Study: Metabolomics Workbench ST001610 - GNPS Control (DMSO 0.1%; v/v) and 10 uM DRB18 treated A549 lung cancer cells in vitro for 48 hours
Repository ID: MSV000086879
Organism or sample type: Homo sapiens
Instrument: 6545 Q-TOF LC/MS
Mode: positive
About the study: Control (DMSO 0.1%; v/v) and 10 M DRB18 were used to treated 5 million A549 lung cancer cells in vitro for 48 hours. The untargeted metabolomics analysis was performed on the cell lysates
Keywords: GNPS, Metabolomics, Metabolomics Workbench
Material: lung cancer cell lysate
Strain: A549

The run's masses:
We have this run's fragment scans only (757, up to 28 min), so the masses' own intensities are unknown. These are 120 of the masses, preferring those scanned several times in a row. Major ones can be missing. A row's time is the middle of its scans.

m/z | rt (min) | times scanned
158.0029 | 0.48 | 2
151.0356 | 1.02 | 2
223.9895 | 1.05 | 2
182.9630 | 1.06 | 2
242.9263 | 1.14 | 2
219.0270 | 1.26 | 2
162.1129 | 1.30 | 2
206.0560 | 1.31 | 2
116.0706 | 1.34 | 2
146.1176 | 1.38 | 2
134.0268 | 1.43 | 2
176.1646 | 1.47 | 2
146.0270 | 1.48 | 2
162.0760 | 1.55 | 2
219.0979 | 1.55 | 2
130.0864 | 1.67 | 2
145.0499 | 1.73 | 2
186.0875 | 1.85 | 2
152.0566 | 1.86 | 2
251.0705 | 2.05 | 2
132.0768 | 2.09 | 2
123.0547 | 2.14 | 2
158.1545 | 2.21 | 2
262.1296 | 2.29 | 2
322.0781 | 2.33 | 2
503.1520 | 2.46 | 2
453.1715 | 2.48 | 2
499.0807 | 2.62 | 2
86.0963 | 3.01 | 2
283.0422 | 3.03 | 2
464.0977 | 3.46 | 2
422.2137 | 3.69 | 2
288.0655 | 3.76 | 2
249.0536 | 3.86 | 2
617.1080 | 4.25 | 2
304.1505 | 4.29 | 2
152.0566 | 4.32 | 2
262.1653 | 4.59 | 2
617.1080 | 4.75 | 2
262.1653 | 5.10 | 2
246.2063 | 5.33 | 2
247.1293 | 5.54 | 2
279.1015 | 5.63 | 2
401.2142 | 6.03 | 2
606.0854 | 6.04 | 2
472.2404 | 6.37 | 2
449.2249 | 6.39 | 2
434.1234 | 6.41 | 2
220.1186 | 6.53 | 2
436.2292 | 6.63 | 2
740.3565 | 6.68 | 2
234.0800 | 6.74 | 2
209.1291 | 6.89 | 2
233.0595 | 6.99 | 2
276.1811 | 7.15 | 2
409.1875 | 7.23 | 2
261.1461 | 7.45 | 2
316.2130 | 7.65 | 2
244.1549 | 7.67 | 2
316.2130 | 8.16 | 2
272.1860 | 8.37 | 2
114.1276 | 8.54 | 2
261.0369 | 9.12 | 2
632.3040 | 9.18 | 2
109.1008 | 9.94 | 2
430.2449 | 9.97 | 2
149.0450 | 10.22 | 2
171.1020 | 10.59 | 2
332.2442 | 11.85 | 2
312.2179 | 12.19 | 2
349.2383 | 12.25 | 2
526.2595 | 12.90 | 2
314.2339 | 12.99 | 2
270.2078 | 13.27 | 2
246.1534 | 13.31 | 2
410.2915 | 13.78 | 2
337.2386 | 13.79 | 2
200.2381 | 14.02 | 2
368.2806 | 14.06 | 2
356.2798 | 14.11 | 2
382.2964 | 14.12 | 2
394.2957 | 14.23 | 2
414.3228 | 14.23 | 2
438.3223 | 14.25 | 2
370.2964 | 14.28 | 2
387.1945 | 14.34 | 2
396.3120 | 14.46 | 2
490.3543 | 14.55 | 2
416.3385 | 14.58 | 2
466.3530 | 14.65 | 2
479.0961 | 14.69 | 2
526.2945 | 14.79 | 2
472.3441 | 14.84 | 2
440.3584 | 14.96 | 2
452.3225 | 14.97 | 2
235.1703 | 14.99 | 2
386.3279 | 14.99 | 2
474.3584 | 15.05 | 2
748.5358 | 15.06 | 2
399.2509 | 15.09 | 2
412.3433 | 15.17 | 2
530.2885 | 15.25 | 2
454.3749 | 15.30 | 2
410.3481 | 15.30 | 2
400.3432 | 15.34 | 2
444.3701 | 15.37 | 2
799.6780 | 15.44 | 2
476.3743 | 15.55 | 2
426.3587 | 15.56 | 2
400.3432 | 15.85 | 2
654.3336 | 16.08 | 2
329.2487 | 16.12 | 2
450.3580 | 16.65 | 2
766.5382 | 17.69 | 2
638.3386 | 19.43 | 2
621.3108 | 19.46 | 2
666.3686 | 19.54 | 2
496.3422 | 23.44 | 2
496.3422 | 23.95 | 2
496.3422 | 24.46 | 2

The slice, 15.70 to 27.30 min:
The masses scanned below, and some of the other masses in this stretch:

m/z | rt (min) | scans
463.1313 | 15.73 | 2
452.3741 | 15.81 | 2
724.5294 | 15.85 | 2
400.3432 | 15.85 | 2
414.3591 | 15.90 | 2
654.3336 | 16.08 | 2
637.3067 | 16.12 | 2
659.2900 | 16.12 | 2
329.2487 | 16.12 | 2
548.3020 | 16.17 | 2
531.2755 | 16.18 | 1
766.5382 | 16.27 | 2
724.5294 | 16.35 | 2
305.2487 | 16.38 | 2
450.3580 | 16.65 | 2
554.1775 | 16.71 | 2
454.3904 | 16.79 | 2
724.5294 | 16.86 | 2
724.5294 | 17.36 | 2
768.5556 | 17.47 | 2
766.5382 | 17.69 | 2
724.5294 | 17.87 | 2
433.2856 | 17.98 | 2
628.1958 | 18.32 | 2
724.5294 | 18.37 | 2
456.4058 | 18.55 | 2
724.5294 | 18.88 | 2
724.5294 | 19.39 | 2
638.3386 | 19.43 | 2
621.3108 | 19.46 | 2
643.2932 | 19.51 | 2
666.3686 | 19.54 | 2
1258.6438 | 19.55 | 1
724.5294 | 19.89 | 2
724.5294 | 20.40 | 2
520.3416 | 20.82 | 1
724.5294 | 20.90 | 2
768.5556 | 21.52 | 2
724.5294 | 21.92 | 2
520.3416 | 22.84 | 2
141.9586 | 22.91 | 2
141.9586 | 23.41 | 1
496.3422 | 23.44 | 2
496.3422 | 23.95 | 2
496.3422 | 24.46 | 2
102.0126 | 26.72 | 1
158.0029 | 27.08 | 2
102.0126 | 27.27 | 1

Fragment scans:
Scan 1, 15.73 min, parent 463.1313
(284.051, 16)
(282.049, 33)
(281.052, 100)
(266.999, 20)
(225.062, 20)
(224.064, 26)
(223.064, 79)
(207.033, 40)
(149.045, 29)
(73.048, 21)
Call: Likely siloxane background ion.

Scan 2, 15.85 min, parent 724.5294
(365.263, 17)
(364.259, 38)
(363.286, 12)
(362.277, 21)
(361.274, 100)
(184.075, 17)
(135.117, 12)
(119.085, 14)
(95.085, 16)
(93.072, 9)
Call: Ion C41H75NO7P+, likely [M+H]+ of C41H74NO7P; structure open.
Peak assignments: m/z 95.085 C7H11+ | m/z 119.085 C9H11+ | m/z 135.117 C10H15+ | m/z 184.075 C12H10NO+ | m/z 361.274 C23H37O3+ | m/z 364.259 C18H39NO4P+

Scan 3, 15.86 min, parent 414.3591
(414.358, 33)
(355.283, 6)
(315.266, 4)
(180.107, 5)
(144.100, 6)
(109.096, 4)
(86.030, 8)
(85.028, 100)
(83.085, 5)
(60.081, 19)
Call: acylcarnitine; CAR 17:0; C24H47NO4; [M+H]+. Branching and the place of the chain on the backbone are not determined.
Peak assignments: m/z 60.081 C3H10N+ | m/z 83.085 C6H11+ | m/z 85.028 C4H5O2+ | m/z 355.283 C21H39O4+ (loss of C3H9N) | m/z 414.358 precursor

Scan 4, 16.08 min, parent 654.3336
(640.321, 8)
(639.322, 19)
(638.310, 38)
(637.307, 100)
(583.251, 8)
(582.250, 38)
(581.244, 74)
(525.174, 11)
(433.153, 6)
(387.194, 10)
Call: Best ion formula, uncertain: C33H54NO8P2+. The call may need more than this one scan.
Ranked candidates for C33H50O8P2 [M+NH4]+: CC(C)(C)c1ccc(OP2(=O)OCC3(CO2)COP(=O)(Oc2ccc(C(C)(C)C)cc2C(C)(C)C)OC3)c(C(C)(C)C)c1: 0.34 | something else: 0.66
Peak assignments: m/z 433.153 C19H31O7P2+ | m/z 581.244 C29H43O8P2+ (loss of C4H11N) | m/z 582.250 C29H44O8P2+• | m/z 637.307 C33H51O8P2+ (loss of NH3)

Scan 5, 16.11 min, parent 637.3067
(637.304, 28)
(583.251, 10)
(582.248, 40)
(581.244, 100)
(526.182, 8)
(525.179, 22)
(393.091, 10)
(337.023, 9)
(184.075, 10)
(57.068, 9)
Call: Best ion formula, uncertain: C33H51O8P2+.
Ranked candidates for C33H50O8P2 [M+H]+: CC(C)(C)c1ccc(OP2(=O)OCC3(CO2)COP(=O)(Oc2ccc(C(C)(C)C)cc2C(C)(C)C)OC3)c(C(C)(C)C)c1: 0.47 | something else: 0.53
Peak assignments: m/z 337.023 C11H15O8P2+ | m/z 525.179 C25H35O8P2+ | m/z 581.244 C29H43O8P2+ (loss of C4H8) | m/z 637.304 precursor

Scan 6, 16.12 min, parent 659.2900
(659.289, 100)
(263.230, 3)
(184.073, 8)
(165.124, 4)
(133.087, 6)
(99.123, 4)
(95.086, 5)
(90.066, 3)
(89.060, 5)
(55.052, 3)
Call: By mass alone: 89.060 C4H9O2+. Often a marker: 89.060 (polyethylene glycol unit); isomers are possible.

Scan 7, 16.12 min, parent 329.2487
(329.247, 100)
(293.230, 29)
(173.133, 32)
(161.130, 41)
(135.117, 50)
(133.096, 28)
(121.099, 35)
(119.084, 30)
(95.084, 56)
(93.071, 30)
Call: Ion formula C22H33O2+; adduct and structure open. Some main peaks are unassigned, so the spectrum may be mixed.

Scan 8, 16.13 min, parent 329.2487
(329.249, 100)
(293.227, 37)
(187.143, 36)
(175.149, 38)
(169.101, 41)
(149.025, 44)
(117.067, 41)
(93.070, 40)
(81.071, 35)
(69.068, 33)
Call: Ion formula C22H33O2+; adduct and structure open.

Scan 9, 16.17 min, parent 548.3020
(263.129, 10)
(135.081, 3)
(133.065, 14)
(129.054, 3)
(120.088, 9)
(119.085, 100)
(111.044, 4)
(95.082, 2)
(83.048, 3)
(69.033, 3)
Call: By mass alone: 119.085 C9H11+.

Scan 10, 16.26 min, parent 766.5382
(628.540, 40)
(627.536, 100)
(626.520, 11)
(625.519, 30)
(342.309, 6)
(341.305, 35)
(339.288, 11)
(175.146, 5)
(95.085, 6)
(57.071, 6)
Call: Ion formula C43H77NO8P+; adduct and structure open. Class: Glycerophospholipids.
Peak assignments: m/z 57.071 C4H9+ | m/z 95.085 C7H11+ | m/z 339.288 C21H39O3+ | m/z 341.305 C21H41O3+ | m/z 625.519 C41H69O4+ | m/z 627.536 C41H71O4+

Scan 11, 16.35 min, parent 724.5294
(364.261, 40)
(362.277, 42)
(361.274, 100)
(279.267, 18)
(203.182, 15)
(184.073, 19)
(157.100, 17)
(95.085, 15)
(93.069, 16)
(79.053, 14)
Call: Ion formula C41H75NO7P+; adduct and structure open. Class: Glycerophospholipids.
Peak assignments: m/z 79.053 C6H7+ | m/z 93.069 C7H9+ | m/z 95.085 C7H11+ | m/z 157.100 C12H13+ | m/z 184.073 C5H15NO4P+ | m/z 279.267 C19H35O+ | m/z 361.274 C23H37O3+

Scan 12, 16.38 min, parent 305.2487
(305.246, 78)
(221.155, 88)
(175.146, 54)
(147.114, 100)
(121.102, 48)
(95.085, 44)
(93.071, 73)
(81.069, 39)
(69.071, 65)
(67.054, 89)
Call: Ion formula C20H33O2+; adduct and structure open.

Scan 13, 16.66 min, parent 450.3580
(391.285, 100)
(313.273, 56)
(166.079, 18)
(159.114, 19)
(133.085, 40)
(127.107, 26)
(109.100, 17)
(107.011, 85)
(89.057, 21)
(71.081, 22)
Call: Best ion formula, uncertain: C27H48NO4+.

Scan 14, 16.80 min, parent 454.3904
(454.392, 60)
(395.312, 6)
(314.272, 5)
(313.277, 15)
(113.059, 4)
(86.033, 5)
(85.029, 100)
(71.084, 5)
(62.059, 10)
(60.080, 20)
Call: Lipid: CAR 20:1 (C27H51NO4, [M+H]+). The chain is known only by its carbons and double bonds.
Peak assignments: m/z 60.080 C3H10N+ | m/z 62.059 C2H8NO+ | m/z 71.084 C5H11+ | m/z 85.029 C4H5O2+ | m/z 113.059 C6H9O2+ | m/z 454.392 precursor

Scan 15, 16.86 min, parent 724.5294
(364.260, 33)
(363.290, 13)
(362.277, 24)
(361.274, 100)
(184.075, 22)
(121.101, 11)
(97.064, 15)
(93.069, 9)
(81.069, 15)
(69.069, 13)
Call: Ion formula C41H75NO7P+; adduct and structure open.
Peak assignments: m/z 69.069 C5H9+ | m/z 93.069 C7H9+ | m/z 97.064 C6H9O+ | m/z 121.101 C9H13+ | m/z 361.274 C23H37O3+ | m/z 363.290 C23H39O3+ | m/z 364.260 C18H39NO4P+

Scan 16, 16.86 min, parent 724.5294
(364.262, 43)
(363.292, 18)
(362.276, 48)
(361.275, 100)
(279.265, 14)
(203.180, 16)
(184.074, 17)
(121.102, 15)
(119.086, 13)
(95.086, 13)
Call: Ion formula C41H75NO7P+; adduct and structure open.
Peak assignments: m/z 95.086 C7H11+ | m/z 119.086 C9H11+ | m/z 121.102 C9H13+ | m/z 184.074 C5H15NO4P+ | m/z 203.180 C15H23+ | m/z 363.292 C26H37N+•

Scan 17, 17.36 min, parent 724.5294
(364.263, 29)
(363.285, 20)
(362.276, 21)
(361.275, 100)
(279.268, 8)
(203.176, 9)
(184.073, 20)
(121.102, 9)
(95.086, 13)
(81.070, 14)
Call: Ion formula C41H75NO7P+; adduct and structure open.
Peak assignments: m/z 81.070 C6H9+ | m/z 121.102 C9H13+ | m/z 184.073 C5H15NO4P+ | m/z 279.268 C19H35O+ | m/z 361.275 C23H37O3+ | m/z 364.263 C25H34NO+

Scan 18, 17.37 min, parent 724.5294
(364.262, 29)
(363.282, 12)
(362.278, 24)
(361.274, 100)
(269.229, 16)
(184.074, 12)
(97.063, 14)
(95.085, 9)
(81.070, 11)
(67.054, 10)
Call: Ion formula C41H75NO7P+; adduct and structure open.
Peak assignments: m/z 67.054 C5H7+ | m/z 81.070 C6H9+ | m/z 95.085 C7H11+ | m/z 361.274 C23H37O3+

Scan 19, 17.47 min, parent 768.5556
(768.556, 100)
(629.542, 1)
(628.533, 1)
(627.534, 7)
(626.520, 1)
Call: Ion formula C43H79NO8P+; adduct and structure open.
Peak assignments: m/z 627.534 C41H71O4+ | m/z 768.556 precursor

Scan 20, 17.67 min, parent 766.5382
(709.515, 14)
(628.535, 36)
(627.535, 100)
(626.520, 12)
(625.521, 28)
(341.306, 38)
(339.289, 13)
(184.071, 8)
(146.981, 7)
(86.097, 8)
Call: Ion formula C43H77NO8P+; adduct and structure open.
Peak assignments: m/z 86.097 C5H12N+ | m/z 339.289 C21H39O3+ | m/z 341.306 C21H41O3+ | m/z 625.521 C41H69O4+ | m/z 627.535 C41H71O4+ | m/z 709.515 C41H74O7P+ (loss of C2H3NO)

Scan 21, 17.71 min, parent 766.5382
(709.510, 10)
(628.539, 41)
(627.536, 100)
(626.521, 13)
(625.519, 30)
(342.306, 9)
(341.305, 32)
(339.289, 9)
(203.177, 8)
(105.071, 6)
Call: Ion formula C43H77NO8P+; adduct and structure open.
Peak assignments: m/z 105.071 C8H9+ | m/z 339.289 C21H39O3+ | m/z 341.305 C21H41O3+ | m/z 625.519 C41H69O4+ | m/z 627.536 C41H71O4+

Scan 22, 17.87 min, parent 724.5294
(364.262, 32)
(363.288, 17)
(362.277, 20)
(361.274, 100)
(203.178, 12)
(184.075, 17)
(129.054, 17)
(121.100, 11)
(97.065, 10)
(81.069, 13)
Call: Ion formula C41H75NO7P+; adduct and structure open.
Peak assignments: m/z 81.069 C6H9+ | m/z 97.065 C6H9O+ | m/z 121.100 C9H13+ | m/z 129.054 C6H9O3+ | m/z 184.075 C12H10NO+ | m/z 203.178 C15H23+ | m/z 361.274 C23H37O3+ | m/z 363.288 C23H39O3+

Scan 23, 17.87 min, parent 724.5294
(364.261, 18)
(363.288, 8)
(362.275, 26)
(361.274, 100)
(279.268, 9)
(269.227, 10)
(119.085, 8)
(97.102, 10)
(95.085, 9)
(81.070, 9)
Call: Ion formula C41H75NO7P+; adduct and structure open. Class: Glycerophospholipids.
Peak assignments: m/z 81.070 C6H9+ | m/z 95.085 C7H11+ | m/z 97.102 C7H13+ | m/z 119.085 C9H11+ | m/z 269.227 C20H29+ | m/z 279.268 C19H35O+ | m/z 361.274 C23H37O3+ | m/z 363.288 C23H39O3+ | m/z 364.261 C18H39NO4P+

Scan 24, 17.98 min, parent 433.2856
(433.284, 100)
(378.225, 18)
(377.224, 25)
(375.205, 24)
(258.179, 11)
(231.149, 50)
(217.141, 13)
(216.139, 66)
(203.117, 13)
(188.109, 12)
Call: Tentatively CCOc1ccc2c(c1)C(C)=CC(C)(C)N2c1cc(OCC)cc2c1NC(C)(C)C=C2C (C28H36N2O2, [M+H]+). This scan alone may not settle the call.
Ranked candidates for C28H36N2O2 [M+H]+: CCOc1ccc2c(c1)C(C)=CC(C)(C)N2c1cc(OCC)cc2c1NC(C)(C)C=C2C: 0.68 | something else: 0.32
Peak assignments: m/z 203.117 C12H15N2O+ | m/z 216.139 C14H18NO+ | m/z 231.149 C14H19N2O+ | m/z 375.205 C24H27N2O2+ (loss of C4H10) | m/z 377.224 C24H29N2O2+ (loss of C4H8) | m/z 433.284 precursor

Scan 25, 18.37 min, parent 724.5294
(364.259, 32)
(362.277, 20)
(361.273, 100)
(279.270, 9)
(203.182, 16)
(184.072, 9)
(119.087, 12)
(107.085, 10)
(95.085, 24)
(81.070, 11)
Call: Ion formula C41H75NO7P+; adduct and structure open.
Peak assignments: m/z 81.070 C6H9+ | m/z 95.085 C7H11+ | m/z 107.085 C8H11+ | m/z 361.273 C23H37O3+ | m/z 364.259 C18H39NO4P+

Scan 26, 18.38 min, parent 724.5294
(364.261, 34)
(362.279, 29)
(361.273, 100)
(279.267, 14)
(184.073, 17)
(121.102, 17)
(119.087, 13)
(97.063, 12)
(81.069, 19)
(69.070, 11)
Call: Ion formula C41H75NO7P+; adduct and structure open.
Peak assignments: m/z 69.070 C5H9+ | m/z 81.069 C6H9+ | m/z 184.073 C5H15NO4P+ | m/z 279.267 C19H35O+ | m/z 361.273 C23H37O3+

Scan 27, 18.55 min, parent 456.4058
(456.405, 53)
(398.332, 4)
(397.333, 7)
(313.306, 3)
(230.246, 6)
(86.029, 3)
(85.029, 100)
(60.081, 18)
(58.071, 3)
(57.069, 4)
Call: Level 3: CAR 20:0 | C27H53NO4 | [M+H]+.
Peak assignments: m/z 60.081 C3H10N+ | m/z 85.029 C4H5O2+ | m/z 230.246 C14H32NO+ | m/z 397.333 C24H45O4+ (loss of C3H9N) | m/z 456.405 precursor

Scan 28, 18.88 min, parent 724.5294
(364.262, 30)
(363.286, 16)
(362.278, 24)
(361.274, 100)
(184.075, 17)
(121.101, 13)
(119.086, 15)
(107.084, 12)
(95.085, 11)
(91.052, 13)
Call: Ion formula C41H75NO7P+; adduct and structure open. Class: Glycerophospholipids.
Peak assignments: m/z 95.085 C7H11+ | m/z 119.086 C9H11+ | m/z 121.101 C9H13+ | m/z 361.274 C23H37O3+

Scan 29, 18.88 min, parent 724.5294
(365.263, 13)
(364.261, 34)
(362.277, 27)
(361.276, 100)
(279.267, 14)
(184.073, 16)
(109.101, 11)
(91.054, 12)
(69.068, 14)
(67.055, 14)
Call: Ion formula C41H75NO7P+; adduct and structure open.
Peak assignments: m/z 67.055 C5H7+ | m/z 91.054 C7H7+ | m/z 109.101 C8H13+ | m/z 184.073 C5H15NO4P+ | m/z 279.267 C19H35O+

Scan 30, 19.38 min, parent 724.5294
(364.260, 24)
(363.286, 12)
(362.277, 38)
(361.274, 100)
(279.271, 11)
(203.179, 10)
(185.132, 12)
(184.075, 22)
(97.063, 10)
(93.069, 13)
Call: Ion formula C41H75NO7P+; adduct and structure open. Class: Glycerophospholipids.
Peak assignments: m/z 93.069 C7H9+ | m/z 184.075 C12H10NO+ | m/z 185.132 C14H17+ | m/z 203.179 C15H23+ | m/z 361.274 C23H37O3+ | m/z 364.260 C18H39NO4P+

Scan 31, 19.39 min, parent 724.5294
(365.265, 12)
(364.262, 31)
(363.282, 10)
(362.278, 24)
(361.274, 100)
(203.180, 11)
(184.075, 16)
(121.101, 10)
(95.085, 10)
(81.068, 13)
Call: Ion formula C41H75NO7P+; adduct and structure open. Class: Glycerophospholipids.
Peak assignments: m/z 95.085 C7H11+ | m/z 121.101 C9H13+ | m/z 184.075 C12H10NO+ | m/z 203.180 C15H23+ | m/z 361.274 C23H37O3+

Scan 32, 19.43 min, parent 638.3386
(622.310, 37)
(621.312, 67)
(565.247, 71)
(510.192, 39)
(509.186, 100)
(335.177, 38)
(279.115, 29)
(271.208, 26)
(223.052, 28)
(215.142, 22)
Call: Best ion formula, uncertain: C33H54NO7P2+.
Peak assignments: m/z 215.142 C15H19O+ | m/z 223.052 C11H12O3P+ | m/z 509.186 C25H35O7P2+ | m/z 510.192 C25H36O7P2+• | m/z 565.247 C29H43O7P2+ (loss of C4H11N) | m/z 621.312 C33H51O7P2+ (loss of NH3)

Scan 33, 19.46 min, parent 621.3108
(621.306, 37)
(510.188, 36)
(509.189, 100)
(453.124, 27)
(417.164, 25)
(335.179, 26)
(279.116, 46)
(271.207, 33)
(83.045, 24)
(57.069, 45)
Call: No annotation.

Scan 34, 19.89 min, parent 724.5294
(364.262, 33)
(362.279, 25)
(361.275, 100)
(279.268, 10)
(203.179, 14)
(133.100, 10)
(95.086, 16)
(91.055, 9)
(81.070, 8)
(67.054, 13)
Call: Ion formula C41H75NO7P+; adduct and structure open. Class: Glycerophospholipids.
Peak assignments: m/z 67.054 C5H7+ | m/z 81.070 C6H9+ | m/z 95.086 C7H11+ | m/z 203.179 C15H23+ | m/z 279.268 C19H35O+ | m/z 361.275 C23H37O3+

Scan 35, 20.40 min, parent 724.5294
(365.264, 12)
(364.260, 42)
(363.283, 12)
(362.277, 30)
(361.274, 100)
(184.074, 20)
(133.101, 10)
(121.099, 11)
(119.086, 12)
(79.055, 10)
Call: Ion formula C41H75NO7P+; adduct and structure open.
Peak assignments: m/z 79.055 C6H7+ | m/z 119.086 C9H11+ | m/z 133.101 C10H13+ | m/z 361.274 C23H37O3+ | m/z 364.260 C18H39NO4P+

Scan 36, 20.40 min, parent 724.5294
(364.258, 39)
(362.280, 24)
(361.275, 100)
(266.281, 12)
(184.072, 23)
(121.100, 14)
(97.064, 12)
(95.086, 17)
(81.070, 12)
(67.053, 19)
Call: Ion formula C41H75NO7P+; adduct and structure open.
Peak assignments: m/z 81.070 C6H9+ | m/z 95.086 C7H11+ | m/z 97.064 C6H9O+ | m/z 184.072 C5H15NO4P+ | m/z 361.275 C23H37O3+ | m/z 364.258 C22H36O4+•

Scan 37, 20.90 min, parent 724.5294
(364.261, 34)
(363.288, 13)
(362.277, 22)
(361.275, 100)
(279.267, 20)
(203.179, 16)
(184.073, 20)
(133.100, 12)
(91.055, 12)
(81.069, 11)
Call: Ion formula C41H75NO7P+; adduct and structure open.
Peak assignments: m/z 81.069 C6H9+ | m/z 91.055 C7H7+ | m/z 133.100 C10H13+ | m/z 184.073 C5H15NO4P+ | m/z 203.179 C15H23+ | m/z 279.267 C19H35O+ | m/z 361.275 C23H37O3+ | m/z 363.288 C23H39O3+

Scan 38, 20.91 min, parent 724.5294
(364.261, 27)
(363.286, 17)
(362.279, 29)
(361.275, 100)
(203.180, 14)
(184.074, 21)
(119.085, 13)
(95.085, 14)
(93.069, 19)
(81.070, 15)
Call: Ion formula C41H75NO7P+; adduct and structure open.
Peak assignments: m/z 81.070 C6H9+ | m/z 93.069 C7H9+ | m/z 95.085 C7H11+ | m/z 119.085 C9H11+ | m/z 203.180 C15H23+ | m/z 361.275 C23H37O3+ | m/z 364.261 C18H39NO4P+

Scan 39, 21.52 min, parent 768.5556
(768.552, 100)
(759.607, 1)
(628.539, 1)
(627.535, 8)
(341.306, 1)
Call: Ion formula C43H79NO8P+; adduct and structure open. Class: Glycerophospholipids.
Peak assignments: m/z 341.306 C21H41O3+ | m/z 627.535 C41H71O4+ | m/z 768.552 precursor

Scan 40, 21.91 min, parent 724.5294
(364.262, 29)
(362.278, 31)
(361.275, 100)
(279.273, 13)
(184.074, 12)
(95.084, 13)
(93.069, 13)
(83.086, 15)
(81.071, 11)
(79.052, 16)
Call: Ion formula C41H75NO7P+; adduct and structure open.
Peak assignments: m/z 83.086 C6H11+ | m/z 93.069 C7H9+ | m/z 95.084 C7H11+ | m/z 184.074 C5H15NO4P+

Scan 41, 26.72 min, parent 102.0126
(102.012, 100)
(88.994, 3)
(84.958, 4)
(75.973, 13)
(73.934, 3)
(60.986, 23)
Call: Likely inorganic or metal-containing ion. This scan alone may not settle the call.

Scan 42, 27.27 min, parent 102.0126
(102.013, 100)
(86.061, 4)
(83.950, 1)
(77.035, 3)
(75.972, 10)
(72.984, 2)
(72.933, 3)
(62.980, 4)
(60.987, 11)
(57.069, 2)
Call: Likely inorganic or metal-containing ion.

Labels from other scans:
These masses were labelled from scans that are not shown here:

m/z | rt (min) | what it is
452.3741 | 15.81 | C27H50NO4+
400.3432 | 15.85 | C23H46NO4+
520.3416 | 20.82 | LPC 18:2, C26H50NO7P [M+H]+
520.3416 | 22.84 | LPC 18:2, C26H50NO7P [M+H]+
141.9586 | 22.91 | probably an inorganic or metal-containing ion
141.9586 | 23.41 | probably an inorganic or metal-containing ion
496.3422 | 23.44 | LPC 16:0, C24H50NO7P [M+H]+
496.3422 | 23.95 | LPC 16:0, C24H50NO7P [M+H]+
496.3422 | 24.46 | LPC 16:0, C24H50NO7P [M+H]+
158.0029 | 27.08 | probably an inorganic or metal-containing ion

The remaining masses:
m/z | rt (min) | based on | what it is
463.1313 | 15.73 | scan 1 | probably a siloxane background ion
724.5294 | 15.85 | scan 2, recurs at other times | probably C41H74NO7P [M+H]+ (perhaps background, or a peak's tail)
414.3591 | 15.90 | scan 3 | CAR 17:0, C24H47NO4 [M+H]+
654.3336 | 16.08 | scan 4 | tentatively C33H54NO8P2+
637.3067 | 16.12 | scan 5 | tentatively C33H51O8P2+
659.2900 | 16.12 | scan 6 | not assigned
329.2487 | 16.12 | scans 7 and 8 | probably C22H33O2+ (the spectrum may be mixed)
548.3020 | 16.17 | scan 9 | not assigned
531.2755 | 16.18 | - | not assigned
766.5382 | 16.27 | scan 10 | C43H77NO8P+
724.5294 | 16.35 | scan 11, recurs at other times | C41H75NO7P+ (perhaps background, or a peak's tail)
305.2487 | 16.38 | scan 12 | probably C20H33O2+
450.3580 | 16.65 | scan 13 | tentatively C27H48NO4+
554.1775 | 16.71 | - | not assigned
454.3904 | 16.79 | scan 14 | CAR 20:1, C27H51NO4 [M+H]+
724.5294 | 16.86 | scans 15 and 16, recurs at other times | C41H75NO7P+ (perhaps background, or a peak's tail)
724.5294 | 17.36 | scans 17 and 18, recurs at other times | C41H75NO7P+ (perhaps background, or a peak's tail)
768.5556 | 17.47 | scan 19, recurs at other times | C43H79NO8P+ (perhaps background, or a peak's tail)
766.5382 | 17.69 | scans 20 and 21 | C43H77NO8P+
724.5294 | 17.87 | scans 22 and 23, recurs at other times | C41H75NO7P+ (perhaps background, or a peak's tail)
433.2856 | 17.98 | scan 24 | tentatively CCOc1ccc2c(c1)C(C)=CC(C)(C)N2c1cc(OCC)cc2c1NC(C)(C)C=C2C, C28H36N2O2 [M+H]+, usually a lab contaminant
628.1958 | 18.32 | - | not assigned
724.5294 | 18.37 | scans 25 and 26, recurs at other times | C41H75NO7P+ (perhaps background, or a peak's tail)
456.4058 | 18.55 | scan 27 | CAR 20:0, C27H53NO4 [M+H]+
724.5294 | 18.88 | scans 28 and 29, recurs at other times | C41H75NO7P+ (perhaps background, or a peak's tail)
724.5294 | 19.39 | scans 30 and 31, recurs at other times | C41H75NO7P+ (perhaps background, or a peak's tail)
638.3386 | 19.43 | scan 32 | tentatively C33H54NO7P2+
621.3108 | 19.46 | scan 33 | not assigned
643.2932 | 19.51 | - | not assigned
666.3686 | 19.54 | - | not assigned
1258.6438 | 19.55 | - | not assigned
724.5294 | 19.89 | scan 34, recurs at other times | C41H75NO7P+ (perhaps background, or a peak's tail)
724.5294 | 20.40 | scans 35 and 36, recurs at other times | C41H75NO7P+ (perhaps background, or a peak's tail)
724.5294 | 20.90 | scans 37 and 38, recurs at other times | C41H75NO7P+ (perhaps background, or a peak's tail)
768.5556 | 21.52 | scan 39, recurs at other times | C43H79NO8P+ (perhaps background, or a peak's tail)
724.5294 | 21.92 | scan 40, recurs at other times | C41H75NO7P+ (perhaps background, or a peak's tail)
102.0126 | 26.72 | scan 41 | probably an inorganic or metal-containing ion
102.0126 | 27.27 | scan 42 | probably an inorganic or metal-containing ion